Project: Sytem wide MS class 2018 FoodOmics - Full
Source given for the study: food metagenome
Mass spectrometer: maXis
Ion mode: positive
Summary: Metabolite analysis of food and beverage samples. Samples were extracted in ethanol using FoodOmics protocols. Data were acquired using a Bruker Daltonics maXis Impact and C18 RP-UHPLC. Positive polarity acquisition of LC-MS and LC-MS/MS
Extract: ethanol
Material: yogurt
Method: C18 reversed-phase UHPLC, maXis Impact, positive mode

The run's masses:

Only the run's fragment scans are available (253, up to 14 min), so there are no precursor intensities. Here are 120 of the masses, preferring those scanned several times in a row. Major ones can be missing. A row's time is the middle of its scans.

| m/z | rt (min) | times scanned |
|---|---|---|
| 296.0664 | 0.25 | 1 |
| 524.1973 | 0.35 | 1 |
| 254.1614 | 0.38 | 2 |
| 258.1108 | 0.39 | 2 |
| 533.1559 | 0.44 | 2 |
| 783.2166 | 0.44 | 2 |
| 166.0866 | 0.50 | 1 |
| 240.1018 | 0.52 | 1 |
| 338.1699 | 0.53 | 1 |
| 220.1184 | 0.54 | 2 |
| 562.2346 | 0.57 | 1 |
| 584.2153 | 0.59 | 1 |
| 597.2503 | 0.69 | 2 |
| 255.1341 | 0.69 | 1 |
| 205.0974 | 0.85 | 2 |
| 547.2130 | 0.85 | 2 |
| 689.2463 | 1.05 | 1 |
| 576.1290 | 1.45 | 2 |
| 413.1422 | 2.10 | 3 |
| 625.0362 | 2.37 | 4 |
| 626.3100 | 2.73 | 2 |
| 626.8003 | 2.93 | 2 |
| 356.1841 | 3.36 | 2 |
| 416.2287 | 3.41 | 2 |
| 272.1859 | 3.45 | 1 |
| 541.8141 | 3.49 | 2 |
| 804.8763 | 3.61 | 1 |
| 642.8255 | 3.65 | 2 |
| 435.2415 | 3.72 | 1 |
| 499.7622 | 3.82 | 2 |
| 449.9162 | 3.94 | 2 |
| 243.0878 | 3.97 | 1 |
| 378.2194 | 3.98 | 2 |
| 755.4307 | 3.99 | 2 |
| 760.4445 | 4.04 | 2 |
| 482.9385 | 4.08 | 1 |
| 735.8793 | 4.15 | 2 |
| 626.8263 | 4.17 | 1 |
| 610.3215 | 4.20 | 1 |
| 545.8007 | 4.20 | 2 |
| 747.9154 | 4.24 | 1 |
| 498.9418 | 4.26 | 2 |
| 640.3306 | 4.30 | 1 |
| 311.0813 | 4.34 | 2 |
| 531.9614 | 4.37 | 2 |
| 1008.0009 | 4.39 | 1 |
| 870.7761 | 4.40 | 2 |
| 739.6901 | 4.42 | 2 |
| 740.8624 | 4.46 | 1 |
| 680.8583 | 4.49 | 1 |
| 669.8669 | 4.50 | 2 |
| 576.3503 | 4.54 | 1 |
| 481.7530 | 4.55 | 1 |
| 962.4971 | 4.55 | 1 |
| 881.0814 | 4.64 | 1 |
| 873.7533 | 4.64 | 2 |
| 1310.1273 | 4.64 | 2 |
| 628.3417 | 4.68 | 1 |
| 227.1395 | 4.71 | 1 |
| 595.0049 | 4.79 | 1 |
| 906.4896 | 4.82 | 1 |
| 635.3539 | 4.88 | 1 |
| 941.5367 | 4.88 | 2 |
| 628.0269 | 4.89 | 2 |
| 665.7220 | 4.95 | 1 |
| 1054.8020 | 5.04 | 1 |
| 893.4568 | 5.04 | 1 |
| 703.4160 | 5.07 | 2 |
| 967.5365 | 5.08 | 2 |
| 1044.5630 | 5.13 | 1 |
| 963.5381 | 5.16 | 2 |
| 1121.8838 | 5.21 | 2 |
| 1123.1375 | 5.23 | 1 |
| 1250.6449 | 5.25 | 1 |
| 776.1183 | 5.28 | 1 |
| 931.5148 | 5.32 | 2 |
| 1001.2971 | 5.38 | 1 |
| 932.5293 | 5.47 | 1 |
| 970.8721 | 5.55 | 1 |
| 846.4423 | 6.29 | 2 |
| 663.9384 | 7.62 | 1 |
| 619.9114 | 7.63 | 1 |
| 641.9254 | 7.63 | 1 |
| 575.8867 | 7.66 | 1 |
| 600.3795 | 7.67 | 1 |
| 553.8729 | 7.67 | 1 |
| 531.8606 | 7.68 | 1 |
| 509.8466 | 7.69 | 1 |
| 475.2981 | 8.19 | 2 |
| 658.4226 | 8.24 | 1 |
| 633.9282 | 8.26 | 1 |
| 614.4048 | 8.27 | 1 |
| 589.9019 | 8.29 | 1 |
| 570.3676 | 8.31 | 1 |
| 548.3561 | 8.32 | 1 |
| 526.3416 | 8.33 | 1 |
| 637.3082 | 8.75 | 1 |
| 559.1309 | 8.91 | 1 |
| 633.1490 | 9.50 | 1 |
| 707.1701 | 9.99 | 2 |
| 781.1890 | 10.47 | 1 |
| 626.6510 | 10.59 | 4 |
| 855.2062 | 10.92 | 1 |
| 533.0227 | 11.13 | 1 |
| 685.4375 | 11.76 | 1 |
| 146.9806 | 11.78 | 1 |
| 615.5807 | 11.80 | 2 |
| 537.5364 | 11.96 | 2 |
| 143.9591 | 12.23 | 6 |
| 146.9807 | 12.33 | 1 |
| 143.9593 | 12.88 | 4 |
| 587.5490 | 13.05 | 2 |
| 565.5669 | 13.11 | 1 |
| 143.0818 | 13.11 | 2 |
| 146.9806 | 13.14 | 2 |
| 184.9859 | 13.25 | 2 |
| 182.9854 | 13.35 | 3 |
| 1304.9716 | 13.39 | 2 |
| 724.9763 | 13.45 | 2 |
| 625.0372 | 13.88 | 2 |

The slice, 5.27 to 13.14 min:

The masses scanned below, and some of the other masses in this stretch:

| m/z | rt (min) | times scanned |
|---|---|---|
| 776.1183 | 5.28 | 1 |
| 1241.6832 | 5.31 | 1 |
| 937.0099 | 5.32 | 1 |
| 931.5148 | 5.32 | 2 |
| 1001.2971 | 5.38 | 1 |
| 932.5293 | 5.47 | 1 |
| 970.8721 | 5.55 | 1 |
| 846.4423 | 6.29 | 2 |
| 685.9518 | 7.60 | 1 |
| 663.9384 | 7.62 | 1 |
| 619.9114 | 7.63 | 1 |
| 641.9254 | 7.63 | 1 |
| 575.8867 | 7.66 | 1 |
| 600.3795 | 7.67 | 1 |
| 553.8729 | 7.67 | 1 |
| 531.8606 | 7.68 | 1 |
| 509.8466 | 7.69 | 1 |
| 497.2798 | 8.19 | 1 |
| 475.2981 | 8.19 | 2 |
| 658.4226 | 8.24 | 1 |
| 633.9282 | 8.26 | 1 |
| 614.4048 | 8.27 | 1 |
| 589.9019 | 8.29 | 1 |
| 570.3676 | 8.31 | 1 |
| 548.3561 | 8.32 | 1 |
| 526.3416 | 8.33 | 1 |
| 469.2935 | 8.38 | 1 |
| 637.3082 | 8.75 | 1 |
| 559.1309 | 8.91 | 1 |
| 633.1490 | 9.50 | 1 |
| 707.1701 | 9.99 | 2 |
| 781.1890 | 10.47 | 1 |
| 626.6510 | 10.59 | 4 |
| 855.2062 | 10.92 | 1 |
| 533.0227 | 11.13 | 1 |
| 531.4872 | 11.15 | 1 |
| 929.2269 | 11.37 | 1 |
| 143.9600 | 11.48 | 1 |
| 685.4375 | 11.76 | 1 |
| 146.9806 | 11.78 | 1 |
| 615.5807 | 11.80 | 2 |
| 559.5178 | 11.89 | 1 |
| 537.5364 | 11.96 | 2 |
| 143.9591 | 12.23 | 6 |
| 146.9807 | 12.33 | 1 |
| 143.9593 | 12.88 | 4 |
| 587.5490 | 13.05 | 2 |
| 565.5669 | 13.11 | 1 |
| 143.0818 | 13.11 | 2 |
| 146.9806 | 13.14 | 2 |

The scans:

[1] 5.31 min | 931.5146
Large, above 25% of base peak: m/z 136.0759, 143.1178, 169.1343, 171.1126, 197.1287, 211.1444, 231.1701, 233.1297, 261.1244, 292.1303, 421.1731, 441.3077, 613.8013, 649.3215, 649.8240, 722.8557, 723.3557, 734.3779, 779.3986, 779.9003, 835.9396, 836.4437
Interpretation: By mass alone: 169.1343 C9H17N2O+, 136.0759 C8H10NO+. Often a marker: 136.0759 (tyrosine immonium); isomers are possible.

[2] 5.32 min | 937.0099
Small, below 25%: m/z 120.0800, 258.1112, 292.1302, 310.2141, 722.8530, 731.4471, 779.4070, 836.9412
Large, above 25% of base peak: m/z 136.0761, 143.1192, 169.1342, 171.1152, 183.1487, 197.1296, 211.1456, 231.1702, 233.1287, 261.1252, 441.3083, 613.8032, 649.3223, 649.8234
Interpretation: By mass alone: 169.1342 C9H17N2O+, 136.0761 C8H10NO+. Often a marker: 136.0761 (tyrosine immonium); isomers are possible.

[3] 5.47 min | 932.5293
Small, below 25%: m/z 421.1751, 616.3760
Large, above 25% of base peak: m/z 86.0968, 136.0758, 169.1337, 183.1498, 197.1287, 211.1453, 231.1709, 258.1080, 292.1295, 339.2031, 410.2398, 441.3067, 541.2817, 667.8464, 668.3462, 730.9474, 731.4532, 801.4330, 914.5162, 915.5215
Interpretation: By mass alone: 169.1337 C9H17N2O+, 136.0758 C8H10NO+, 86.0968 C5H12N+. Often a marker: 136.0758 (tyrosine immonium), 86.0968 (leucine or isoleucine immonium); isomers are possible.

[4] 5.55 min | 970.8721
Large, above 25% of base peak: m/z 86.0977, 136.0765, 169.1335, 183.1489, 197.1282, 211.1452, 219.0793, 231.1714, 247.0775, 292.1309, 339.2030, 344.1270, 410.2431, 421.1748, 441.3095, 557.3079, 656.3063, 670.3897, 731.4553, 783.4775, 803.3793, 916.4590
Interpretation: By mass alone: 136.0765 C8H10NO+. Often a marker: 136.0765 (tyrosine immonium); isomers are possible.

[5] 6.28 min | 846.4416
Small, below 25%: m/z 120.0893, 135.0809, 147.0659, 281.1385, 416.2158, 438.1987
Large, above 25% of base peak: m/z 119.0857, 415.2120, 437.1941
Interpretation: By mass alone: 135.0809 C9H11O+, 119.0857 C9H11+.

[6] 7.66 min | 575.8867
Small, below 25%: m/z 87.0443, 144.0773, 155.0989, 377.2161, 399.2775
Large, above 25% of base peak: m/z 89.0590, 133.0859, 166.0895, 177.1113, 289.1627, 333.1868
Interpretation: By mass alone: 144.0773 C5H10N3O2+, 87.0443 C4H7O2+.

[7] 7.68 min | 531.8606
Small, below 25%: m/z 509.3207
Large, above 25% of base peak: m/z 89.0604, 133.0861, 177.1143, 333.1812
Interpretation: By mass alone: 133.0861 C6H13O3+, 89.0604 C4H9O2+. Often a marker: 133.0861 (polyethylene glycol unit), 89.0604 (polyethylene glycol unit); isomers are possible.

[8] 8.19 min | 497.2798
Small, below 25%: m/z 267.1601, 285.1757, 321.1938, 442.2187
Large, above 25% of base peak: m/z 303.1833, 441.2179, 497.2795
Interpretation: Ion C24H41N4O5S+, likely [M+H]+ of C24H40N4O5S; structure open. A better scan would help confirm this. (p = 0.75).
Annotated peaks:
  497.2795 = C24H41N4O5S+ (precursor)
  441.2179 = C20H33N4O5S+
  321.1938 = C16H25N4O3+
  303.1833 = C16H23N4O2+
  285.1757 = C13H25N4OS+
Ranked candidates for C24H40N4O5S [M+H]+:
  Cc1c(C)c(S(=O)(=O)NC(N)=NCCCC(N)C(=O)OC(C)(C)C)c(C)c2c1OC(C)(C)CC2 (39%)
  Cc1c(C)c(S(=O)(=O)NC(N)=NCCCCNC(=O)OC(C)(C)C)c(C)c2c1OC(C)(C)CC2 (4%)
  other (57%)

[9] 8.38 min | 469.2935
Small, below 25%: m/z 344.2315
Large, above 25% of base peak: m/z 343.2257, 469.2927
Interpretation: Best ion formula, uncertain: C27H42NaO5+. (p = 0.52).
Annotated peaks:
  469.2927 = C27H42NaO5+ (precursor)
  343.2257 = C20H32NaO3+

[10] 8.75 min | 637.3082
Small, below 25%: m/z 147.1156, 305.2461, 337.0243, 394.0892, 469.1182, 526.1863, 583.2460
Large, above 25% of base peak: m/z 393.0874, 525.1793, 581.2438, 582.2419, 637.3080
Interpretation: Best ion formula, uncertain: C33H51O8P2+. (p = 0.58).
Annotated peaks:
  637.3080 = C33H51O8P2+ (precursor)
  581.2438 = C29H43O8P2+
  525.1793 = C25H35O8P2+
  469.1182 = C21H27O8P2+
  393.0874 = C15H23O8P2+
  337.0243 = C11H15O8P2+
Ranked candidates for C33H50O8P2 [M+H]+:
  CC(C)(C)c1ccc(OP2(=O)OCC3(CO2)COP(=O)(Oc2ccc(C(C)(C)C)cc2C(C)(C)C)OC3)c(C(C)(C)C)c1 (47%)
  other (53%)

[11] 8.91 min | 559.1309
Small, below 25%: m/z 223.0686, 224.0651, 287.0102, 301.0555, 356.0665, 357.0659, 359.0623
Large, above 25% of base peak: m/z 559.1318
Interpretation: Reads as siloxane background ion. A better scan would help confirm this. (p = 0.93)

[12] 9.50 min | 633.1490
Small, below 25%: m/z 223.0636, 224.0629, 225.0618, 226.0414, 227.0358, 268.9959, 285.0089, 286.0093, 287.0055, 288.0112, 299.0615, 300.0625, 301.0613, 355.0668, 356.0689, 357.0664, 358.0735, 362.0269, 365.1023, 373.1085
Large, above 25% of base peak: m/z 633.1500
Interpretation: Reads as siloxane background ion. (p = 0.95)

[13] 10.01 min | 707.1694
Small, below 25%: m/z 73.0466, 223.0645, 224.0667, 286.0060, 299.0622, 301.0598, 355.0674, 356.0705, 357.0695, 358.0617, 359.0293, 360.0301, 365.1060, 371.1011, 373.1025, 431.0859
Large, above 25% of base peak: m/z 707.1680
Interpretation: Reads as siloxane background ion. A better scan would help confirm this. (p = 0.93)

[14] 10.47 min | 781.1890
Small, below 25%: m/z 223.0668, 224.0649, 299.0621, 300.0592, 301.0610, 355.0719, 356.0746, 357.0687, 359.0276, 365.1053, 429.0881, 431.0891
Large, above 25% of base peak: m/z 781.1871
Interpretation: Reads as siloxane background ion. (p = 0.95)

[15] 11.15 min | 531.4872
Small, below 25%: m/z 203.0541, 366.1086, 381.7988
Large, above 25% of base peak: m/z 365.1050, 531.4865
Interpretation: Ion formula C32H64N2NaO2+; adduct and structure open. This ion alone may not settle the call. Much of the strong signal is not assigned to this ion.

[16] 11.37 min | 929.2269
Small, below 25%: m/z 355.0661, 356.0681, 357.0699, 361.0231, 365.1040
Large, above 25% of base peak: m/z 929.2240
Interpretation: Reads as siloxane background ion. A better scan would help confirm this. (p = 0.93)

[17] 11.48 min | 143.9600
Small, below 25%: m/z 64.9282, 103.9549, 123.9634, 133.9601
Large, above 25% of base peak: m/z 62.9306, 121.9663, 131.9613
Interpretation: Reads as inorganic or metal-containing ion. (p = 0.80)

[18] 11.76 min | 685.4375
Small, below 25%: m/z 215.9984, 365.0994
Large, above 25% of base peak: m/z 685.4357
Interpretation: Ion formula C42H63NaO4P+; adduct and structure open. This ion alone may not settle the call.

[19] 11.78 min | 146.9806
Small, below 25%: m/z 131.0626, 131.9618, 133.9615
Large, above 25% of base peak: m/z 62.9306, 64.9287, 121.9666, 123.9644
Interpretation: Reads as inorganic or metal-containing ion. (p = 0.80)

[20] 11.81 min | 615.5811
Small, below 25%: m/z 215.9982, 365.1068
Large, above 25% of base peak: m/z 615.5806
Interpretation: Ion formula C38H76N2NaO2+; adduct and structure open. This ion alone may not settle the call.

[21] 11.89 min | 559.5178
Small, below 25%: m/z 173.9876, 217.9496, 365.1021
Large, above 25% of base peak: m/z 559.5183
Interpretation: Ion formula C34H68N2NaO2+; adduct and structure open. This ion alone may not settle the call.

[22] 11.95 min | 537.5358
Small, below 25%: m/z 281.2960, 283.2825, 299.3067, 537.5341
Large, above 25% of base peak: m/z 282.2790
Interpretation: [M+H]+ of C34H68N2O2; a weak lead is N-[2-(hexadecanoylamino)ethyl]hexadecanamide, CCCCCCCCCCCCCCCC(=O)NCCNC(=O)CCCCCCCCCCCCCCC or something close to it. (p = 0.68).
Annotated peaks:
  537.5341 = C34H69N2O2+ (precursor)
  299.3067 = C18H39N2O+
  282.2790 = C18H36NO+
  281.2960 = C18H37N2+

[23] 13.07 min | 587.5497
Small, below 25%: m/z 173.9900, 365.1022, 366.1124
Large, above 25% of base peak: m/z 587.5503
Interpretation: Ion formula C36H72N2NaO2+; adduct and structure open. This ion alone may not settle the call.

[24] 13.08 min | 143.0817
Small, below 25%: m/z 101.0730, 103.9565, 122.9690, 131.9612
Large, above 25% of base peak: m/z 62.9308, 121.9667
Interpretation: Best ion formula, uncertain: C6H11N2O2+. Much of the strong signal is not assigned to this ion.

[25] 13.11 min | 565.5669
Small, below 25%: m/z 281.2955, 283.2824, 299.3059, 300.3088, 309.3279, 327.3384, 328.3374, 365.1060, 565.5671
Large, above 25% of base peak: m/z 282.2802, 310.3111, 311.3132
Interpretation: [M+H]+ of C36H72N2O2; a weak lead is N-[2-(hexadecanoylamino)ethyl]octadecanamide, CCCCCCCCCCCCCCCCCC(=O)NCCNC(=O)CCCCCCCCCCCCCCC or something close to it. (p = 0.63).
Annotated peaks:
  565.5671 = C36H73N2O2+ (precursor)
  327.3384 = C20H43N2O+
  310.3111 = C20H40NO+
  309.3279 = C20H41N2+
  299.3059 = C18H39N2O+
  282.2802 = C18H36NO+
  281.2955 = C18H37N2+

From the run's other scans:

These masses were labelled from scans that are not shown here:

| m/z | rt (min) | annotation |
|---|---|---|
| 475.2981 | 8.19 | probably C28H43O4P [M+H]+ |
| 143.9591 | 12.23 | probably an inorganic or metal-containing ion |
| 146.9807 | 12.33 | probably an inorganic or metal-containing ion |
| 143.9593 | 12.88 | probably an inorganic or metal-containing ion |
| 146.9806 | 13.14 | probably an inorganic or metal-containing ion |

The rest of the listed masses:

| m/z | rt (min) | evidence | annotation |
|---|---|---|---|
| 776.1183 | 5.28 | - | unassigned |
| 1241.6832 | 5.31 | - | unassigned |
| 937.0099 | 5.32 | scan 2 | unassigned |
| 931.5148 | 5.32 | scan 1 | unassigned |
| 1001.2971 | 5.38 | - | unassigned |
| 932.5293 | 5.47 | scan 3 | unassigned |
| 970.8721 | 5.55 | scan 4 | unassigned |
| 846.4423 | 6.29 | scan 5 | unassigned |
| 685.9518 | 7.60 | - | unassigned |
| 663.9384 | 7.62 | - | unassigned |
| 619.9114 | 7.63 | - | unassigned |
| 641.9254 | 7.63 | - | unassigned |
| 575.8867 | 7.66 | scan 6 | unassigned |
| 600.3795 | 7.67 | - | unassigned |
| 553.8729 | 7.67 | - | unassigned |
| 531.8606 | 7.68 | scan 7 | unassigned |
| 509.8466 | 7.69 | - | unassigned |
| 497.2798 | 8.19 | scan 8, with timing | probably C24H40N4O5S [M+H]+, though it may just be [M+Na]+ of the molecule that gives 475.2981 (C28H43O4P) |
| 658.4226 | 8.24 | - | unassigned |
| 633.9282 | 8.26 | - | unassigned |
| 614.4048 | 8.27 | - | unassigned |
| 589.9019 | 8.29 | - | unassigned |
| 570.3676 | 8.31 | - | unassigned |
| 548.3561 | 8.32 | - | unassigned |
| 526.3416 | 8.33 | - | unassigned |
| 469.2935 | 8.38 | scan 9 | tentatively C27H42NaO5+ |
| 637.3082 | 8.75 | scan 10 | tentatively C33H51O8P2+ |
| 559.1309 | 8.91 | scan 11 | probably a siloxane background ion |
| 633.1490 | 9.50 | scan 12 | probably a siloxane background ion |
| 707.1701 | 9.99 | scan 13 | probably a siloxane background ion |
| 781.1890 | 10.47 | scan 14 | probably a siloxane background ion |
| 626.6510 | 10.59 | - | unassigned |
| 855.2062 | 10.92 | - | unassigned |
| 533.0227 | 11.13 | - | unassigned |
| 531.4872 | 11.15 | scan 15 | probably C32H64N2NaO2+ (the spectrum may be mixed) |
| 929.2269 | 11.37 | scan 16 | probably a siloxane background ion |
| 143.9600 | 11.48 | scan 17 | probably an inorganic or metal-containing ion |
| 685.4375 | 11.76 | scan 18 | probably C42H63NaO4P+ |
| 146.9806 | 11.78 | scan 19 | probably an inorganic or metal-containing ion |
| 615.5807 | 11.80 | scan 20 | probably C38H76N2NaO2+ |
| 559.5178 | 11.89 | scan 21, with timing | probably [M+Na]+ of the molecule that gives 537.5364 (tentatively N-[2-(hexadecanoylamino)ethyl]hexadecanamide or an isomer), usually a lab contaminant |
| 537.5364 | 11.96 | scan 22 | tentatively N-[2-(hexadecanoylamino)ethyl]hexadecanamide or an isomer, C34H68N2O2 [M+H]+, usually a lab contaminant |
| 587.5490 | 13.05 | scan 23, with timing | probably [M+Na]+ of the molecule that gives 565.5669 (tentatively N-[2-(hexadecanoylamino)ethyl]octadecanamide or an isomer), usually a lab contaminant |
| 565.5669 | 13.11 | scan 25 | tentatively N-[2-(hexadecanoylamino)ethyl]octadecanamide or an isomer, C36H72N2O2 [M+H]+, usually a lab contaminant |
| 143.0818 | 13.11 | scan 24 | tentatively C6H11N2O2+ (the spectrum may be mixed) |

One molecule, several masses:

- At 11.96 min, 2 masses probably come from one molecule, tentatively N-[2-(hexadecanoylamino)ethyl]hexadecanamide or an isomer (C34H68N2O2), usually a lab contaminant: 537.5364 [M+H]+ and 559.5178 [M+Na]+.
- At 13.11 min, 2 masses probably come from one molecule, tentatively N-[2-(hexadecanoylamino)ethyl]octadecanamide or an isomer (C36H72N2O2), usually a lab contaminant: 565.5669 [M+H]+ and 587.5490 [M+Na]+.